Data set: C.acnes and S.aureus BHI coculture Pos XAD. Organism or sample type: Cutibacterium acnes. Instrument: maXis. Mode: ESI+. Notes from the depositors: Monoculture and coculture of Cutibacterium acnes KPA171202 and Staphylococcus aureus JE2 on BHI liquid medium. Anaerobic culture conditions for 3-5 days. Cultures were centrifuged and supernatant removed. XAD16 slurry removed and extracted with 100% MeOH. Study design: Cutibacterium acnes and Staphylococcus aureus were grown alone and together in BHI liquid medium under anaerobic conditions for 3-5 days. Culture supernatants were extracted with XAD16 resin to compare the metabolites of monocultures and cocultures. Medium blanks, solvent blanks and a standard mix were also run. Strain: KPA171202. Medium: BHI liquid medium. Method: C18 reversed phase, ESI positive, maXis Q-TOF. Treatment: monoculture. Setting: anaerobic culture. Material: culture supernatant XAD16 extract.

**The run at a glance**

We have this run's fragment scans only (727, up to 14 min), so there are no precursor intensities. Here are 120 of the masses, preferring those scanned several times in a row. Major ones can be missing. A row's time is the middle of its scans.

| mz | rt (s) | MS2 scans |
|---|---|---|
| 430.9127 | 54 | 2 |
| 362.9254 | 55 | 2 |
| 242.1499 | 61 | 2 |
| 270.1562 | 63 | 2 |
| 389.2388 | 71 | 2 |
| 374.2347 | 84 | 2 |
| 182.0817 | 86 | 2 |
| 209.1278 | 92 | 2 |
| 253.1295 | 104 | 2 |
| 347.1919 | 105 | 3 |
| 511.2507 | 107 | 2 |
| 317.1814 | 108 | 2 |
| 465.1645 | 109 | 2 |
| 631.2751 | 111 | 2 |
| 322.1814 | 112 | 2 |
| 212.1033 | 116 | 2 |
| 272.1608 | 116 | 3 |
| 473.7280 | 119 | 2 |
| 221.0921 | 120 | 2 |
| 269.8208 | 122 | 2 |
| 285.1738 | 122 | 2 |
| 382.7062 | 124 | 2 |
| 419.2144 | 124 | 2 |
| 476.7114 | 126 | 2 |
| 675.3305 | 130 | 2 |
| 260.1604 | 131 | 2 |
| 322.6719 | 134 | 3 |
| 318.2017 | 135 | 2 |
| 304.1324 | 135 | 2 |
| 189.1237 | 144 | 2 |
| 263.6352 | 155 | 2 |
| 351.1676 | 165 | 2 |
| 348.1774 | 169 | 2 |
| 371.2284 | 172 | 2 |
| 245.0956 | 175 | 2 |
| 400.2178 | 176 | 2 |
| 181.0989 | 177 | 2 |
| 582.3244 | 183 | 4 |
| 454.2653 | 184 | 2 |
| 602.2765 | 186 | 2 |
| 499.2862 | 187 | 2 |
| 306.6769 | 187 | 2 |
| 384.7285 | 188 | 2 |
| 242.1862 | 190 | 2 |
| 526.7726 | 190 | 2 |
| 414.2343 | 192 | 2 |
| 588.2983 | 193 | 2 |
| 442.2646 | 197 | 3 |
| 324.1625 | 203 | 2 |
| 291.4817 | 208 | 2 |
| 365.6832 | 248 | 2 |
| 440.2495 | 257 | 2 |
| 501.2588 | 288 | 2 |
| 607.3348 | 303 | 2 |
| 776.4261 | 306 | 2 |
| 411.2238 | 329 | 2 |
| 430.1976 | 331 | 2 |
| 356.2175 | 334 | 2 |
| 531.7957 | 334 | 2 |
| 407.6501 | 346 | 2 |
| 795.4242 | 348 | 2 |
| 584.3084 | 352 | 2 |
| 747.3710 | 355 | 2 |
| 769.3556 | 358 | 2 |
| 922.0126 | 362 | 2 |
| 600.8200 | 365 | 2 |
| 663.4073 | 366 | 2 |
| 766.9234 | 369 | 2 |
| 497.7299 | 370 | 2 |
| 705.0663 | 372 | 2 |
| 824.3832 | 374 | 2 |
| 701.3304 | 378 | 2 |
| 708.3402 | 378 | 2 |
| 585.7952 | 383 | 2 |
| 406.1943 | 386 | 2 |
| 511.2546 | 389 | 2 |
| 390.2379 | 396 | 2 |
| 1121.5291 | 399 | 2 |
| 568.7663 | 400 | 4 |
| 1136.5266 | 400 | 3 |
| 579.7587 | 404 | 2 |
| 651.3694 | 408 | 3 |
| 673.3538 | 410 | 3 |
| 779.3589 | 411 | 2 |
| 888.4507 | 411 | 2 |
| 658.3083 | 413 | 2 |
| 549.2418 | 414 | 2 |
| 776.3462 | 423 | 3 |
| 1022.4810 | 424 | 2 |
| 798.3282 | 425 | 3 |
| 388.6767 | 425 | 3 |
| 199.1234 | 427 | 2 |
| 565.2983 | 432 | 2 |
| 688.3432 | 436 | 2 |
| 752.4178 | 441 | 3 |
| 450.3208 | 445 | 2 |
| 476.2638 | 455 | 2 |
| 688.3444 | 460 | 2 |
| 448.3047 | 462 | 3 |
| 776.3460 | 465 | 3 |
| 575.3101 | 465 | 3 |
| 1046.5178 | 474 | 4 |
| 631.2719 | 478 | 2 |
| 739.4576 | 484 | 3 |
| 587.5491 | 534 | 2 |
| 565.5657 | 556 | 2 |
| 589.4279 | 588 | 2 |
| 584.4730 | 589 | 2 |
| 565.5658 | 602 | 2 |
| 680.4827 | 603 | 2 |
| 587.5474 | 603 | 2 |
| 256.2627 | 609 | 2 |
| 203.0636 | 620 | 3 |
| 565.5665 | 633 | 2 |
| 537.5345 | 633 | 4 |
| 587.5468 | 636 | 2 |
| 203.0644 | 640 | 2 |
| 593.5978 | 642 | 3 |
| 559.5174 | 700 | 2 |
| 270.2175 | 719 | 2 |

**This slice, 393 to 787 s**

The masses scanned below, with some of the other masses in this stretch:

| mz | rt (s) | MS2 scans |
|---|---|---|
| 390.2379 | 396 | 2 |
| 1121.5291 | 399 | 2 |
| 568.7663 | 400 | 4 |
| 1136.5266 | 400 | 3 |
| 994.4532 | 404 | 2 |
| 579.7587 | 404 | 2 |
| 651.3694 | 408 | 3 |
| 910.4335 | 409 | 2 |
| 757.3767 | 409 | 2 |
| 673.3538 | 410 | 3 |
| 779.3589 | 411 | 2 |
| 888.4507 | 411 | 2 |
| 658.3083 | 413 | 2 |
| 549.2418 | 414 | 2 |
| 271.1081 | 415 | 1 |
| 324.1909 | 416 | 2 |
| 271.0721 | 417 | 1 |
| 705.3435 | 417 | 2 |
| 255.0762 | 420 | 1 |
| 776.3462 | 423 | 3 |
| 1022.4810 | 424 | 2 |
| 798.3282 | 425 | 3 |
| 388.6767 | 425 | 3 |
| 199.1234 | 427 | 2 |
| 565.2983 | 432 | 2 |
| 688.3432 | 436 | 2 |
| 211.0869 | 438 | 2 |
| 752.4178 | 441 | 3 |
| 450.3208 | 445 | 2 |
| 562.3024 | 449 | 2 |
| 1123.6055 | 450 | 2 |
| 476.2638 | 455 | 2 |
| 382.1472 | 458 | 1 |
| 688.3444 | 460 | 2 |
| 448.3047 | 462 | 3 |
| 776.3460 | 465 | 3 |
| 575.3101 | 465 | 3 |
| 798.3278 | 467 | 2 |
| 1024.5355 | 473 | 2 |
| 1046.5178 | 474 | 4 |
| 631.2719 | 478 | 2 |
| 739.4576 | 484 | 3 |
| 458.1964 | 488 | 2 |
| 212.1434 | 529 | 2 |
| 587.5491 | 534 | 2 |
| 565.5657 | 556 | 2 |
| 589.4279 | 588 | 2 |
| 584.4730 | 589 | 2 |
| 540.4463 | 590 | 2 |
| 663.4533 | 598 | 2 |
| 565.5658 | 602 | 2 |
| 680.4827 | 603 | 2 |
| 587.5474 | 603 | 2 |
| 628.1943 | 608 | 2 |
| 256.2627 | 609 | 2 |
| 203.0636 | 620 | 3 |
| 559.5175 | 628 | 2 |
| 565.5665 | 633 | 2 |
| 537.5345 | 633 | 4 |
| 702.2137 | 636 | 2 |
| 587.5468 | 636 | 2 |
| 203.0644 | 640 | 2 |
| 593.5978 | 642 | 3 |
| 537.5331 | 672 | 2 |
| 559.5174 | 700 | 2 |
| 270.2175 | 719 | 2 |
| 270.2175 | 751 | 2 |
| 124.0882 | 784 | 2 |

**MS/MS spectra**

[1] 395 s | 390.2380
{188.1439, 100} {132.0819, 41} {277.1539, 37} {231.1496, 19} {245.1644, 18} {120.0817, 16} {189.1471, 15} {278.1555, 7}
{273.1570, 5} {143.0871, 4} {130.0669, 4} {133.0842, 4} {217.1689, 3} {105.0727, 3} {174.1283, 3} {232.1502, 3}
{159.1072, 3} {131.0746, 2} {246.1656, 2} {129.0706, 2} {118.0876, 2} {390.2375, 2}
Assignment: Best ion formula, uncertain: C21H32N3O4+. Estimated probability 0.78.
Fragment ions:
- 120.0817 C8H10N+
- 130.0669 C9H8N+
- 132.0819 C9H10N+
- 143.0871 C11H11+
- 188.1439 C13H18N+
- 231.1496 C14H19N2O+ (loss of C7H13NO3)
- 390.2375 precursor

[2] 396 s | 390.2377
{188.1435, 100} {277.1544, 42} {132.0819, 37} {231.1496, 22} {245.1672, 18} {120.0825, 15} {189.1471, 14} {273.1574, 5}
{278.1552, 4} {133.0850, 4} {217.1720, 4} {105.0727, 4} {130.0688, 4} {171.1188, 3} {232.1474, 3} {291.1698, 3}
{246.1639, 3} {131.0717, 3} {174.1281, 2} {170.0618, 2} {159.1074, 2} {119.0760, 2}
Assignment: Best ion formula, uncertain: C21H32N3O4+. Estimated probability 0.78.
Fragment ions:
- 120.0825 C8H10N+
- 132.0819 C9H10N+
- 188.1435 C13H18N+
- 217.1720 C14H21N2+ (loss of C7H11NO4)
- 231.1496 C14H19N2O+ (loss of C7H13NO3)
- 245.1672 C15H21N2O+ (loss of C6H11NO3)

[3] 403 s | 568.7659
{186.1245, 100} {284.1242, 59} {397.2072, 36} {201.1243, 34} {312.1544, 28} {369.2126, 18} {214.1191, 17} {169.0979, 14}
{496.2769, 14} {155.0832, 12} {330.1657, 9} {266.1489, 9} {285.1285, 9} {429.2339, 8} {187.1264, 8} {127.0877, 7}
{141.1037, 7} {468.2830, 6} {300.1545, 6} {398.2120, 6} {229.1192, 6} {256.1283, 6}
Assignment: Fragments with one fitting formula: 141.1037 C7H13N2O+, 127.0877 C6H11N2O+.

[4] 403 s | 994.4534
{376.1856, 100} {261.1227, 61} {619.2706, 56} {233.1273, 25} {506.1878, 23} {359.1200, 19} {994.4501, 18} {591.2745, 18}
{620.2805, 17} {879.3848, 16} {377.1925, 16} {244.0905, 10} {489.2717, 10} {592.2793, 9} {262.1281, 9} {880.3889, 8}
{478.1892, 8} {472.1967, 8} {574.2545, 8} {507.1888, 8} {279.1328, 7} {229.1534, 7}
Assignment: Best ion formula, uncertain: C47H64N9O15+. Estimated probability 0.61.
Fragment ions:
- 261.1227 C10H13N8O+
- 879.3848 C43H55N6O14+ (loss of C4H9N3O)
- 994.4501 precursor

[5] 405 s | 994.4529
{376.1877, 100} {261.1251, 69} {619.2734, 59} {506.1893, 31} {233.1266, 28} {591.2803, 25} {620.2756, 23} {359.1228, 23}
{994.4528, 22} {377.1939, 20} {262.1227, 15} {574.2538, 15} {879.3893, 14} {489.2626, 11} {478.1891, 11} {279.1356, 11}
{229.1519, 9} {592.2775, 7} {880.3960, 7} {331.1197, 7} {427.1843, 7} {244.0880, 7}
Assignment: Best ion formula, uncertain: C47H64N9O15+. Estimated probability 0.61.
Fragment ions:
- 244.0880 C16H10N3+
- 261.1251 C14H17N2O3+
- 879.3893 C42H55N8O13+ (loss of C5H9NO2)
- 994.4528 precursor

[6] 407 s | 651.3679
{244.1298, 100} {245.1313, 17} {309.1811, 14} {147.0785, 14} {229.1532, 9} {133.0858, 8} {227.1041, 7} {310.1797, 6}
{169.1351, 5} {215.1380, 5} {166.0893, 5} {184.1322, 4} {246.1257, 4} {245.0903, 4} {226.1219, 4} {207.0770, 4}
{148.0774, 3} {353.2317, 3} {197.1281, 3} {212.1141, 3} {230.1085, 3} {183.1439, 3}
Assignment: Ion C31H51N6O9+, likely [M+H]+ of C31H50N6O9; structure open. Estimated probability 0.88.
Fragment ions:
- 169.1351 C9H17N2O+
- 244.1298 C10H18N3O4+

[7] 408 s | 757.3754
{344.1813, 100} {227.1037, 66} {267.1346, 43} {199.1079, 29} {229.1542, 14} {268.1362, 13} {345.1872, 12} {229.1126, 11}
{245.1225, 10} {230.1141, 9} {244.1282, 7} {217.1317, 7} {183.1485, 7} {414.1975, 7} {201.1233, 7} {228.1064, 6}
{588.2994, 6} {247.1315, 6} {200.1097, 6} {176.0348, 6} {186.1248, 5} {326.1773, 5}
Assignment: Best ion formula, uncertain: C37H53N6O11+. Estimated probability 0.78.
Fragment ions:
- 176.0348 C9H6NO3+
- 186.1248 C8H16N3O2+
- 199.1079 C9H15N2O3+
- 217.1317 C8H17N4O3+
- 227.1037 C10H15N2O4+
- 229.1126 C14H15NO2+•
- 230.1141 C9H16N3O4+
- 244.1282 C5H18N5O6+
- 267.1346 C13H19N2O4+
- 326.1773 C20H24NO3+

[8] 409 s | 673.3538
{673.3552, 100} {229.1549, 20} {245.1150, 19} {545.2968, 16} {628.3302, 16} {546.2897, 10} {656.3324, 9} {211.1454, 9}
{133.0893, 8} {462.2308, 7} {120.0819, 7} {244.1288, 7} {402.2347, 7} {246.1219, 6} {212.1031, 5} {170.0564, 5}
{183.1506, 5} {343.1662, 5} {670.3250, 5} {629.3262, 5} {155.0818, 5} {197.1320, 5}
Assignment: Comes out with scan 6, and together they fit one molecule, C31H50N6O9, as [M+H]+ there and [M+Na]+ here. That would make the ion C31H50N6NaO9+.
Fragment ions:
- 120.0819 C8H10N+
- 133.0893 C9H11N+•
- 155.0818 C7H11N2O2+
- 170.0564 C6H8N3O3+
- 183.1506 C10H19N2O+
- 211.1454 C11H19N2O2+
- 244.1288 C8H19N3NaO4+
- 546.2897 C25H41N5NaO7+ (loss of C6H9NO2)
- 656.3324 C31H47N5NaO9+ (loss of NH3)
- 673.3552 precursor

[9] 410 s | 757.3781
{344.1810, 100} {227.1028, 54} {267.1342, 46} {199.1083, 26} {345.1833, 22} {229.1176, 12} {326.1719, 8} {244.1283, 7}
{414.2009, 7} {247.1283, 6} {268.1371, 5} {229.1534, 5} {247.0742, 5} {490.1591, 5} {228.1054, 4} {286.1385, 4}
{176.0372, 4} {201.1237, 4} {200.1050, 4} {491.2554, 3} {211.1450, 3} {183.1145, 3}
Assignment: Best ion formula, uncertain: C37H53N6O11+. Estimated probability 0.78.
Fragment ions:
- 199.1083 C9H15N2O3+
- 201.1237 C9H17N2O3+
- 229.1176 C8H15N5O3+•
- 286.1385 C7H20N5O7+
- 326.1719 C15H24N3O5+
- 490.1591 C21H24N5O9+

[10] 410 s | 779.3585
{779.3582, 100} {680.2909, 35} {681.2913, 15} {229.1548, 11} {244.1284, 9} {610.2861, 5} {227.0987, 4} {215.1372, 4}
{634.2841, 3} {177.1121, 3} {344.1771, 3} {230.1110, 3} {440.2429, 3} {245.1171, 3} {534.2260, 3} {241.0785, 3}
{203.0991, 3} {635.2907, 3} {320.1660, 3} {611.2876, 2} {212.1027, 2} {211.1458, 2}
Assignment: Best ion formula, uncertain: C37H52N6NaO11+. This ion alone may not settle the call. Estimated probability 0.75.
Fragment ions:
- 212.1027 C7H15N3NaO3+
- 215.1372 C8H20N2NaO3+
- 227.0987 C5H15N4O6+
- 244.1284 C8H19N3NaO4+
- 680.2909 C32H43N5NaO10+ (loss of C5H9NO)
- 779.3582 precursor

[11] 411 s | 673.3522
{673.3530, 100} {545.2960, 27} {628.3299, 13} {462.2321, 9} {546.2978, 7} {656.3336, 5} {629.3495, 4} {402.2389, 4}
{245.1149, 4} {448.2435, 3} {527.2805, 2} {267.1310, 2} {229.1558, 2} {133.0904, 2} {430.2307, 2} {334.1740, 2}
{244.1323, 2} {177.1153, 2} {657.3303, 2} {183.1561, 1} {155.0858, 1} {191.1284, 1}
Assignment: Appears at about the same time as scan 6, and the two masses fit one molecule, C31H50N6O9, as [M+H]+ there and [M+Na]+ here. The ion is then C31H50N6NaO9+.
Fragment ions:
- 155.0858 C12H11+
- 177.1153 C9H13N4+
- 229.1558 C11H21N2O3+
- 244.1323 C13H19NNaO2+
- 267.1310 C8H19N4O6+
- 462.2321 C28H32NO5+
- 656.3336 C31H47N5NaO9+ (loss of NH3)
- 673.3530 precursor

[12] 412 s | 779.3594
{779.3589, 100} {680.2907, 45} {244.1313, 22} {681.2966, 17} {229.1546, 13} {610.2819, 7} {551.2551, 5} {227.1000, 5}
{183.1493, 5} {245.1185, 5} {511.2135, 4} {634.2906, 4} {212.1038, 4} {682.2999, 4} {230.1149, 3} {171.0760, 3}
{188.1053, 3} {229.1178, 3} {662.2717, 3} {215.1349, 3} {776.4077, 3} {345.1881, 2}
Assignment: Best ion formula, uncertain: C37H52N6NaO11+. This ion alone may not settle the call. Estimated probability 0.59.
Fragment ions:
- 212.1038 C9H14N3O3+
- 227.1000 C5H15N4O6+
- 230.1149 C9H16N3O4+
- 245.1185 C15H17O3+
- 680.2907 C32H43N5NaO10+ (loss of C5H9NO)
- 779.3589 precursor

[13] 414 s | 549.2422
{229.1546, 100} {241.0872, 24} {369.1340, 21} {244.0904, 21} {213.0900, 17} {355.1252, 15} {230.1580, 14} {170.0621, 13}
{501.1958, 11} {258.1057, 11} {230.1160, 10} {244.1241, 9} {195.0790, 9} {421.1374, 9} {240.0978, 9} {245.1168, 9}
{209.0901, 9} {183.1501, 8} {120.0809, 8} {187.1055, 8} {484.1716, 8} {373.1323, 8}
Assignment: Fragments with one fitting formula: 120.0809 C8H10N+.

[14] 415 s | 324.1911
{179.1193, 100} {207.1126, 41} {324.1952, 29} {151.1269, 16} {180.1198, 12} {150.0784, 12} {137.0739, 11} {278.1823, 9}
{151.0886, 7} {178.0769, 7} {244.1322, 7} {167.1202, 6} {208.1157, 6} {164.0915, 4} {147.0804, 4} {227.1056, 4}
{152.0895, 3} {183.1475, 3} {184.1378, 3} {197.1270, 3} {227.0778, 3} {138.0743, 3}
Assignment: Ion C16H26N3O4+, likely [M+H]+ of C16H25N3O4; structure open. This scan alone may not settle the call. Estimated probability 0.83.
Fragment ions:
- 147.0804 C10H11O+ (loss of C6H15N3O3)
- 179.1193 C10H15N2O+ (loss of C6H11NO3)
- 244.1322 C10H18N3O4+ (loss of C6H8)
- 324.1952 precursor

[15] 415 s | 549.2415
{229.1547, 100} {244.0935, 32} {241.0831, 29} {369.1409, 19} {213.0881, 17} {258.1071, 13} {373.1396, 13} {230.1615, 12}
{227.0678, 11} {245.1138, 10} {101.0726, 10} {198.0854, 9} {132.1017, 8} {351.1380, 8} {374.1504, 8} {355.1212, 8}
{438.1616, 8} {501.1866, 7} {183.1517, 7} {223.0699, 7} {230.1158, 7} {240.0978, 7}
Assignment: Fragments with one fitting formula: 101.0726 C4H9N2O+.

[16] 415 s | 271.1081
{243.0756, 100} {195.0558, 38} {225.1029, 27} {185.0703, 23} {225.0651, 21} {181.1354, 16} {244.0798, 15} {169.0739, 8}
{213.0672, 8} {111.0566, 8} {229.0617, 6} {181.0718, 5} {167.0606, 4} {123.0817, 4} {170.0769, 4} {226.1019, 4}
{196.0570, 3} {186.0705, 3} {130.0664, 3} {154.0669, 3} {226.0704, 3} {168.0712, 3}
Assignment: Best ion formula, uncertain: C15H15N2O3+. This scan alone may not settle the call.

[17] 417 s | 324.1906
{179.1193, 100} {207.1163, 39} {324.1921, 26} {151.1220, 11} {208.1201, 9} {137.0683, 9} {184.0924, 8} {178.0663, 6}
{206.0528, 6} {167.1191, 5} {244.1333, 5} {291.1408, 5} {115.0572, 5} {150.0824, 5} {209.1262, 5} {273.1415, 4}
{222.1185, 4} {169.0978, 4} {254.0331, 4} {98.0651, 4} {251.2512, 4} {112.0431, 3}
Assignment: Ion C16H26N3O4+, likely [M+H]+ of C16H25N3O4; structure open. Estimated probability 0.83. Likely class: Carboxylic acids and derivatives. This scan alone may not settle the call.
Fragment ions:
- 167.1191 C9H15N2O+ (loss of C7H11NO3)
- 178.0663 C13H8N+
- 179.1193 C10H15N2O+ (loss of C6H11NO3)
- 244.1333 C15H18NO2+
- 324.1921 precursor

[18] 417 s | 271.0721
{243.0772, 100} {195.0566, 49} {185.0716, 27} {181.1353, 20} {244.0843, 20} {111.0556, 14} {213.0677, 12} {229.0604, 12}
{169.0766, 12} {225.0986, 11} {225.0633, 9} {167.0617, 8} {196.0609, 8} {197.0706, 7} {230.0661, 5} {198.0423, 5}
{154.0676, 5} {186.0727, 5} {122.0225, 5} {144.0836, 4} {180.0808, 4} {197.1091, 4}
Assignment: Ion C14H11N2O4+, likely [M+H]+ of C14H10N2O4; structure open. Estimated probability 0.94. Likely class: Harmala alkaloids.
Candidates for C14H10N2O4 [M+H]+, with the chance of each:
- O=C(O)c1cc2c([nH]c3ccccc32)c(C(=O)CO)n1 (in silico) 0.09
- COC(=O)c1cc2c([nH]c3ccccc32)c(C(=O)O)n1 0.06
- 1-methoxycarbonyl-9H-pyrido[3,4-b]indole-3-carboxylic acid, COC(=O)c1nc(C(=O)O)cc2c1[nH]c1ccccc12 0.03
- not listed 0.82
Fragment ions:
- 167.0617 C11H7N2+ (loss of C3H4O4)
- 169.0766 C11H9N2+ (loss of C3H2O4)
- 180.0808 C13H10N+ (loss of CHNO4)
- 185.0716 C11H9N2O+ (loss of C3H2O3)
- 195.0566 C12H7N2O+ (loss of C2H4O3)
- 213.0677 C12H9N2O2+ (loss of C2H2O2)
- 243.0772 C13H11N2O3+ (loss of CO)

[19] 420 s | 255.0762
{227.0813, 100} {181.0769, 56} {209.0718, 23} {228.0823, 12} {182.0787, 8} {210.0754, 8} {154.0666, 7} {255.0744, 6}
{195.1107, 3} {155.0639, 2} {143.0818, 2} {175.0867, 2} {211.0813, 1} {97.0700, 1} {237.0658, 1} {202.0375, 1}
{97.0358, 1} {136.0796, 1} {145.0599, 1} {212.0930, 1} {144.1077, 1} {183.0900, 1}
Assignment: Losses from the precursor: CH2O2 to 209.0718, C2H2O3 to 181.0769.

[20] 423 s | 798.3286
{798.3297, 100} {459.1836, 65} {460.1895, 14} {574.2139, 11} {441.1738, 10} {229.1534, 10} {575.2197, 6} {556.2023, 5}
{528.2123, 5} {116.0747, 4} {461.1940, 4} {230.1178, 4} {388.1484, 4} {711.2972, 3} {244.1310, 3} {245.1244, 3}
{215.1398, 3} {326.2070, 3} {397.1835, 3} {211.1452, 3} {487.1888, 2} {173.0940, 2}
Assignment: Ion C35H49N7NaO13+, likely [M+Na]+ of C35H49N7O13; structure open. This ion alone may not settle the call. Estimated probability 0.85.
Fragment ions:
- 211.1452 C11H19N2O2+
- 215.1398 C10H19N2O3+
- 229.1534 C9H22N2NaO3+
- 711.2972 C32H44N6NaO11+ (loss of C3H5NO2)
- 798.3297 precursor

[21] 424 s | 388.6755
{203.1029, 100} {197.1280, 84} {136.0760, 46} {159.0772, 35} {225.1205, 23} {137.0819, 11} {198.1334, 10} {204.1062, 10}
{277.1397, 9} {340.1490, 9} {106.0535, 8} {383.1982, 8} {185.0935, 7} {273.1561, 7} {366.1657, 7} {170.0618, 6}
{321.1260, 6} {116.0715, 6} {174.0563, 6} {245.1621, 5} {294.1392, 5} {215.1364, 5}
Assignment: Fragments with one fitting formula: 159.0772 C6H11N2O3+, 116.0715 C5H10NO2+.

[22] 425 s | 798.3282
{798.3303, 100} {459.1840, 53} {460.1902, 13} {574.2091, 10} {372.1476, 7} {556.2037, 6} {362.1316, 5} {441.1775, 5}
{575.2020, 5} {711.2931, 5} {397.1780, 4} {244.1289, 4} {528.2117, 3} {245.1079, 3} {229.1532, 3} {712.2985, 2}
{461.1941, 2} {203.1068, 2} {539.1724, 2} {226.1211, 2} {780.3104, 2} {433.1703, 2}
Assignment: Ion C35H49N7NaO13+, likely [M+Na]+ of C35H49N7O13; structure open. This ion alone may not settle the call. Estimated probability 0.89.
Fragment ions:
- 229.1532 C9H22N2NaO3+
- 798.3303 precursor

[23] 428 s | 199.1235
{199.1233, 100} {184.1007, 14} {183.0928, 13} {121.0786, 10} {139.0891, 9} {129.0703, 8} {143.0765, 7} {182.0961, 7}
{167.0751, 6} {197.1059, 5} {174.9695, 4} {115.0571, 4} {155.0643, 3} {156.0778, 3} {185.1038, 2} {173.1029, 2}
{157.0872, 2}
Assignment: The ion is C13H15N2+. This scan alone may not settle the call.

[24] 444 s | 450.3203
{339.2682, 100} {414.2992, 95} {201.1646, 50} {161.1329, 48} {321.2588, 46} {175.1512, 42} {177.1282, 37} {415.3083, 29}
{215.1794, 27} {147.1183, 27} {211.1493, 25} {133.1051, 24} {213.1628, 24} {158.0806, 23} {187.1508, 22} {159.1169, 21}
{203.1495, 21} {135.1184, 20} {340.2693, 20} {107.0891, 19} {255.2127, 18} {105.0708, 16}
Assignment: Glycohyodeoxycholic acid, CC(CCC(=O)NCC(=O)O)C1CCC2C3CC(O)C4CC(O)CCC4(C)C3CCC12C or a close isomer (C26H43NO5, [M+H]+). Estimated probability 0.91.
Fragment ions:
- 105.0708 C8H9+
- 135.1184 C10H15+
- 147.1183 C11H15+
- 159.1169 C12H15+
- 161.1329 C12H17+
- 177.1282 C12H17O+
- 201.1646 C15H21+
- 211.1493 C16H19+
- 215.1794 C16H23+
- 255.2127 C19H27+ (loss of C7H17NO5)
- 321.2588 C24H33+
- 339.2682 C24H35O+
- 415.3083 C26H41NO3+•

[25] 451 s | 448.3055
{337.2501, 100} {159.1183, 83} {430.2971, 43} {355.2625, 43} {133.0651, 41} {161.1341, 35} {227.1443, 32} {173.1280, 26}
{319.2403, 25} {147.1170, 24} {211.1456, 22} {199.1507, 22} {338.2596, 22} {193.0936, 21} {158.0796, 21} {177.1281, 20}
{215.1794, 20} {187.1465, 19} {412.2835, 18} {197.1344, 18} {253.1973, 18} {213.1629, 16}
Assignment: The ion is C26H42NO5+. This scan alone may not settle the call.

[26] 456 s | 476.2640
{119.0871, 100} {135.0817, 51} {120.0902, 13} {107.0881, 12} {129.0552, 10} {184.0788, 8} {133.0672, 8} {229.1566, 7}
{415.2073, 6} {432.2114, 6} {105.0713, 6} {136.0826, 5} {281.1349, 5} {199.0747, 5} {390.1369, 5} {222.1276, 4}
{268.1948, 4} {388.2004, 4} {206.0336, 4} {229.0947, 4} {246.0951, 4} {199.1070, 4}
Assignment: Fragments with one fitting formula: 135.0817 C9H11O+, 119.0871 C9H11+, 105.0713 C8H9+.

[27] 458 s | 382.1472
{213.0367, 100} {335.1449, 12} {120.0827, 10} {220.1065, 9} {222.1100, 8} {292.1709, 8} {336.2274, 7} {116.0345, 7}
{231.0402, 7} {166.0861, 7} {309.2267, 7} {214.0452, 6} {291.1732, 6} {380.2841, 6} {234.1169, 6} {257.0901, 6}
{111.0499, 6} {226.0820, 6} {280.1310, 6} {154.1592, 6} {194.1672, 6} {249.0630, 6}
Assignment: Fragments with one fitting formula: 154.1592 C10H20N+, 116.0345 C4H6NO3+.

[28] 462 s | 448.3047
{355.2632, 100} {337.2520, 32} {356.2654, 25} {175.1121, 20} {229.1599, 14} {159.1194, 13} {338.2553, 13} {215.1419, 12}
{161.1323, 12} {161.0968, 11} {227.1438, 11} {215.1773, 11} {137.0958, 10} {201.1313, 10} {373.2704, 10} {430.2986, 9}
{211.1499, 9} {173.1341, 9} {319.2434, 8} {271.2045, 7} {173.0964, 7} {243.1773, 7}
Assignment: The ion is C26H42NO5+. Estimated probability 0.95. Likely class: Steroids and steroid derivatives. This scan alone may not settle the call.
Fragment ions:
- 161.0968 C11H13O+
- 173.0964 C12H13O+
- 173.1341 C13H17+
- 175.1121 C12H15O+
- 211.1499 C16H19+
- 227.1438 C16H19O+
- 229.1599 C16H21O+
- 243.1773 C17H23O+
- 319.2434 C24H31+
- 355.2632 C24H35O2+ (loss of C2H7NO3)
- 430.2986 C26H40NO4+ (loss of H2O)

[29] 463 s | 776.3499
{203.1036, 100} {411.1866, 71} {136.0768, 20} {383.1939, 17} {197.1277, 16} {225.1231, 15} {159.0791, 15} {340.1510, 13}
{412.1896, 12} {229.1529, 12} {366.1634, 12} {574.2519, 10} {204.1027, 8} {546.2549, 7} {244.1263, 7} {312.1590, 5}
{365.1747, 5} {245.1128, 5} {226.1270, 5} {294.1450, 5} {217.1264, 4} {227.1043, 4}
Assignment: Ion C35H50N7O13+, likely [M+H]+ of C35H49N7O13; structure open. Estimated probability 0.86. Likely class: Polypeptides.
Fragment ions:
- 136.0768 C8H10NO+
- 159.0791 C9H9N3+•
- 197.1277 C8H15N5O+•
- 203.1036 C8H15N2O4+
- 204.1027 C12H14NO2+
- 244.1263 C5H18N5O6+

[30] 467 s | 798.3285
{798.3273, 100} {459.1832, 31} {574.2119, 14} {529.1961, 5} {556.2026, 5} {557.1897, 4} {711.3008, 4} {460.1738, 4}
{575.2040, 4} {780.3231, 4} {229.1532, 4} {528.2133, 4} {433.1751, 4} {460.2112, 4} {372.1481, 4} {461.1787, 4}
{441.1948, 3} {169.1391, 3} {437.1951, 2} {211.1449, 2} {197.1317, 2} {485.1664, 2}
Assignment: Appears at about the same time as scan 29, and together they fit one molecule, C35H49N7O13, as [M+H]+ there and [M+Na]+ here. The ion is then C35H49N7NaO13+.
Fragment ions:
- 211.1449 C11H19N2O2+
- 229.1532 C9H22N2NaO3+
- 780.3231 C35H47N7NaO12+ (loss of H2O)
- 798.3273 precursor

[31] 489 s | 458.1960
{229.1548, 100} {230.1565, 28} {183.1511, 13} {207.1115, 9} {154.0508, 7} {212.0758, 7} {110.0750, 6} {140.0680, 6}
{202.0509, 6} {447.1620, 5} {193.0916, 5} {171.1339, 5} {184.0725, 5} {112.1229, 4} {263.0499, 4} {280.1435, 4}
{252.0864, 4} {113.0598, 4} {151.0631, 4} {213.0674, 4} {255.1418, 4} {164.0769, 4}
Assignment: Best ion formula, uncertain: C20H32N3O7S+. Estimated probability 0.60.
Fragment ions:
- 154.0508 C7H8NO3+
- 183.1511 C10H19N2O+
- 193.0916 C8H17O3S+
- 212.0758 C10H14NO2S+
- 229.1548 C11H21N2O3+

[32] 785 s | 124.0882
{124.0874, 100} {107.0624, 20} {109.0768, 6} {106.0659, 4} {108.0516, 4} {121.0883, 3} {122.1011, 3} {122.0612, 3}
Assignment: Losses from the precursor: NH3 to 107.0624. Fragments with one fitting formula: 109.0768 C6H9N2+.

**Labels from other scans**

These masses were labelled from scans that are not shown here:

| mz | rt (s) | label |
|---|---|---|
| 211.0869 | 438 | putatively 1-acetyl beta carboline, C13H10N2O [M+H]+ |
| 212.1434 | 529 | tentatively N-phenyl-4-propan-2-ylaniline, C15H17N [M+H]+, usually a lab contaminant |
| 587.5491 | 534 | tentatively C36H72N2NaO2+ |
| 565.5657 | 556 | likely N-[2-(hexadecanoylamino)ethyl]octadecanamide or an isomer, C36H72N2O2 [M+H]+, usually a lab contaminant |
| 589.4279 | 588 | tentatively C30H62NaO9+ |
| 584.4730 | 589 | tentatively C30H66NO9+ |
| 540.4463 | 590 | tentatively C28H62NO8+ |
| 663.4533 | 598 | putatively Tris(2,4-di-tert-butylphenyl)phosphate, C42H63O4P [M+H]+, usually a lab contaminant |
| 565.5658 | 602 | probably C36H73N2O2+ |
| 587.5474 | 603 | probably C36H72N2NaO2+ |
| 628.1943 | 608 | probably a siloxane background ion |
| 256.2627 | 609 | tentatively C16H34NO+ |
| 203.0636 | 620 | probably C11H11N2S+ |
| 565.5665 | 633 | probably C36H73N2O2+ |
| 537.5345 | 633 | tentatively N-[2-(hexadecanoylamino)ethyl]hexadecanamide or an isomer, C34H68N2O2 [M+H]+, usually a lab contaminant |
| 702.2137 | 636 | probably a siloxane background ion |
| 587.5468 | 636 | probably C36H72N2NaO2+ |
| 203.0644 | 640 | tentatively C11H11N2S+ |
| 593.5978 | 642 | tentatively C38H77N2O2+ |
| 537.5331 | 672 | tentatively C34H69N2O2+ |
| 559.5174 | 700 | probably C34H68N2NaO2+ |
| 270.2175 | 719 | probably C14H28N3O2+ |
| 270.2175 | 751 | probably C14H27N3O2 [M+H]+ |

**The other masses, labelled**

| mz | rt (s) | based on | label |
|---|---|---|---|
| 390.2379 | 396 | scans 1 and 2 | tentatively C21H32N3O4+ |
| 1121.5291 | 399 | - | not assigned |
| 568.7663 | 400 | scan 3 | not assigned |
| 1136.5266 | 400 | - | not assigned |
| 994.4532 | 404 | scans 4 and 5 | tentatively C47H64N9O15+ |
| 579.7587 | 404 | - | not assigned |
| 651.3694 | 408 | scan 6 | probably C31H50N6O9 [M+H]+ |
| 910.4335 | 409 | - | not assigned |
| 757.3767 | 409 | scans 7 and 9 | tentatively C37H53N6O11+ |
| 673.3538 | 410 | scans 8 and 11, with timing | probably [M+Na]+ of the molecule that gives 651.3694 (C31H50N6O9) |
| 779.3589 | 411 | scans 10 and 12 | tentatively C37H52N6NaO11+ |
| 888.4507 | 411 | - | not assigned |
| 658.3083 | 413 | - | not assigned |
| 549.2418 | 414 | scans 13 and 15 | not assigned |
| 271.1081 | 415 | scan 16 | tentatively C15H15N2O3+ |
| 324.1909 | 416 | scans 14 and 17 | probably C16H25N3O4 [M+H]+ |
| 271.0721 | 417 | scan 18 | probably C14H10N2O4 [M+H]+ |
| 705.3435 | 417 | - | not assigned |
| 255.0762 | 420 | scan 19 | not assigned |
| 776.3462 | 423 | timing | probably [M+H]+ of the molecule that gives 798.3282 (C35H49N7O13) |
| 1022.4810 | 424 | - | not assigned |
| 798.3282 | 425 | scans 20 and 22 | probably C35H49N7O13 [M+Na]+ |
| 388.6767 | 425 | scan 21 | not assigned |
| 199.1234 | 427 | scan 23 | probably C13H15N2+ |
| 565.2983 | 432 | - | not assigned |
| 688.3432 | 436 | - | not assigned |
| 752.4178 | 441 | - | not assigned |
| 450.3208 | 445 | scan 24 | Glycohyodeoxycholic acid or an isomer, C26H43NO5 [M+H]+ |
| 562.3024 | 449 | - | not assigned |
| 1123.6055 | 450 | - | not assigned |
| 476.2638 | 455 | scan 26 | not assigned |
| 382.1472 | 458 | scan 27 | not assigned |
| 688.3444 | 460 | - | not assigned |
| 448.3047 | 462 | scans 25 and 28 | probably C26H42NO5+ |
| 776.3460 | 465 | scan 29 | probably C35H49N7O13 [M+H]+ |
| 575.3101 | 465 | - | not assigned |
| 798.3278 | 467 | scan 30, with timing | probably [M+Na]+ of the molecule that gives 776.3460 (C35H49N7O13) |
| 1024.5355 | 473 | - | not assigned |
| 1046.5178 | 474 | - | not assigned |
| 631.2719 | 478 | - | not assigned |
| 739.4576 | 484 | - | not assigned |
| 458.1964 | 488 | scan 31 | tentatively C20H32N3O7S+ |
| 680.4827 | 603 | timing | probably [M+NH4]+ of the molecule that gives 663.4533 (putatively Tris(2,4-di-tert-butylphenyl)phosphate), usually a lab contaminant |
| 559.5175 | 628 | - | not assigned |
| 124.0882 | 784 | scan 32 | not assigned |

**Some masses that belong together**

- At 408 s, 2 masses probably come from one molecule, C31H50N6O9: 651.3694 [M+H]+ and 673.3538 [M+Na]+.
- At 425 s, 2 masses probably come from one molecule, C35H49N7O13: 798.3282 [M+Na]+ and 776.3462 [M+H]+.
- At 465 s, 2 masses probably come from one molecule, C35H49N7O13: 776.3460 [M+H]+ and 798.3278 [M+Na]+.
- At 598 s, 2 masses probably come from one molecule, putatively Tris(2,4-di-tert-butylphenyl)phosphate (C42H63O4P), usually a lab contaminant: 663.4533 [M+H]+ and 680.4827 [M+NH4]+.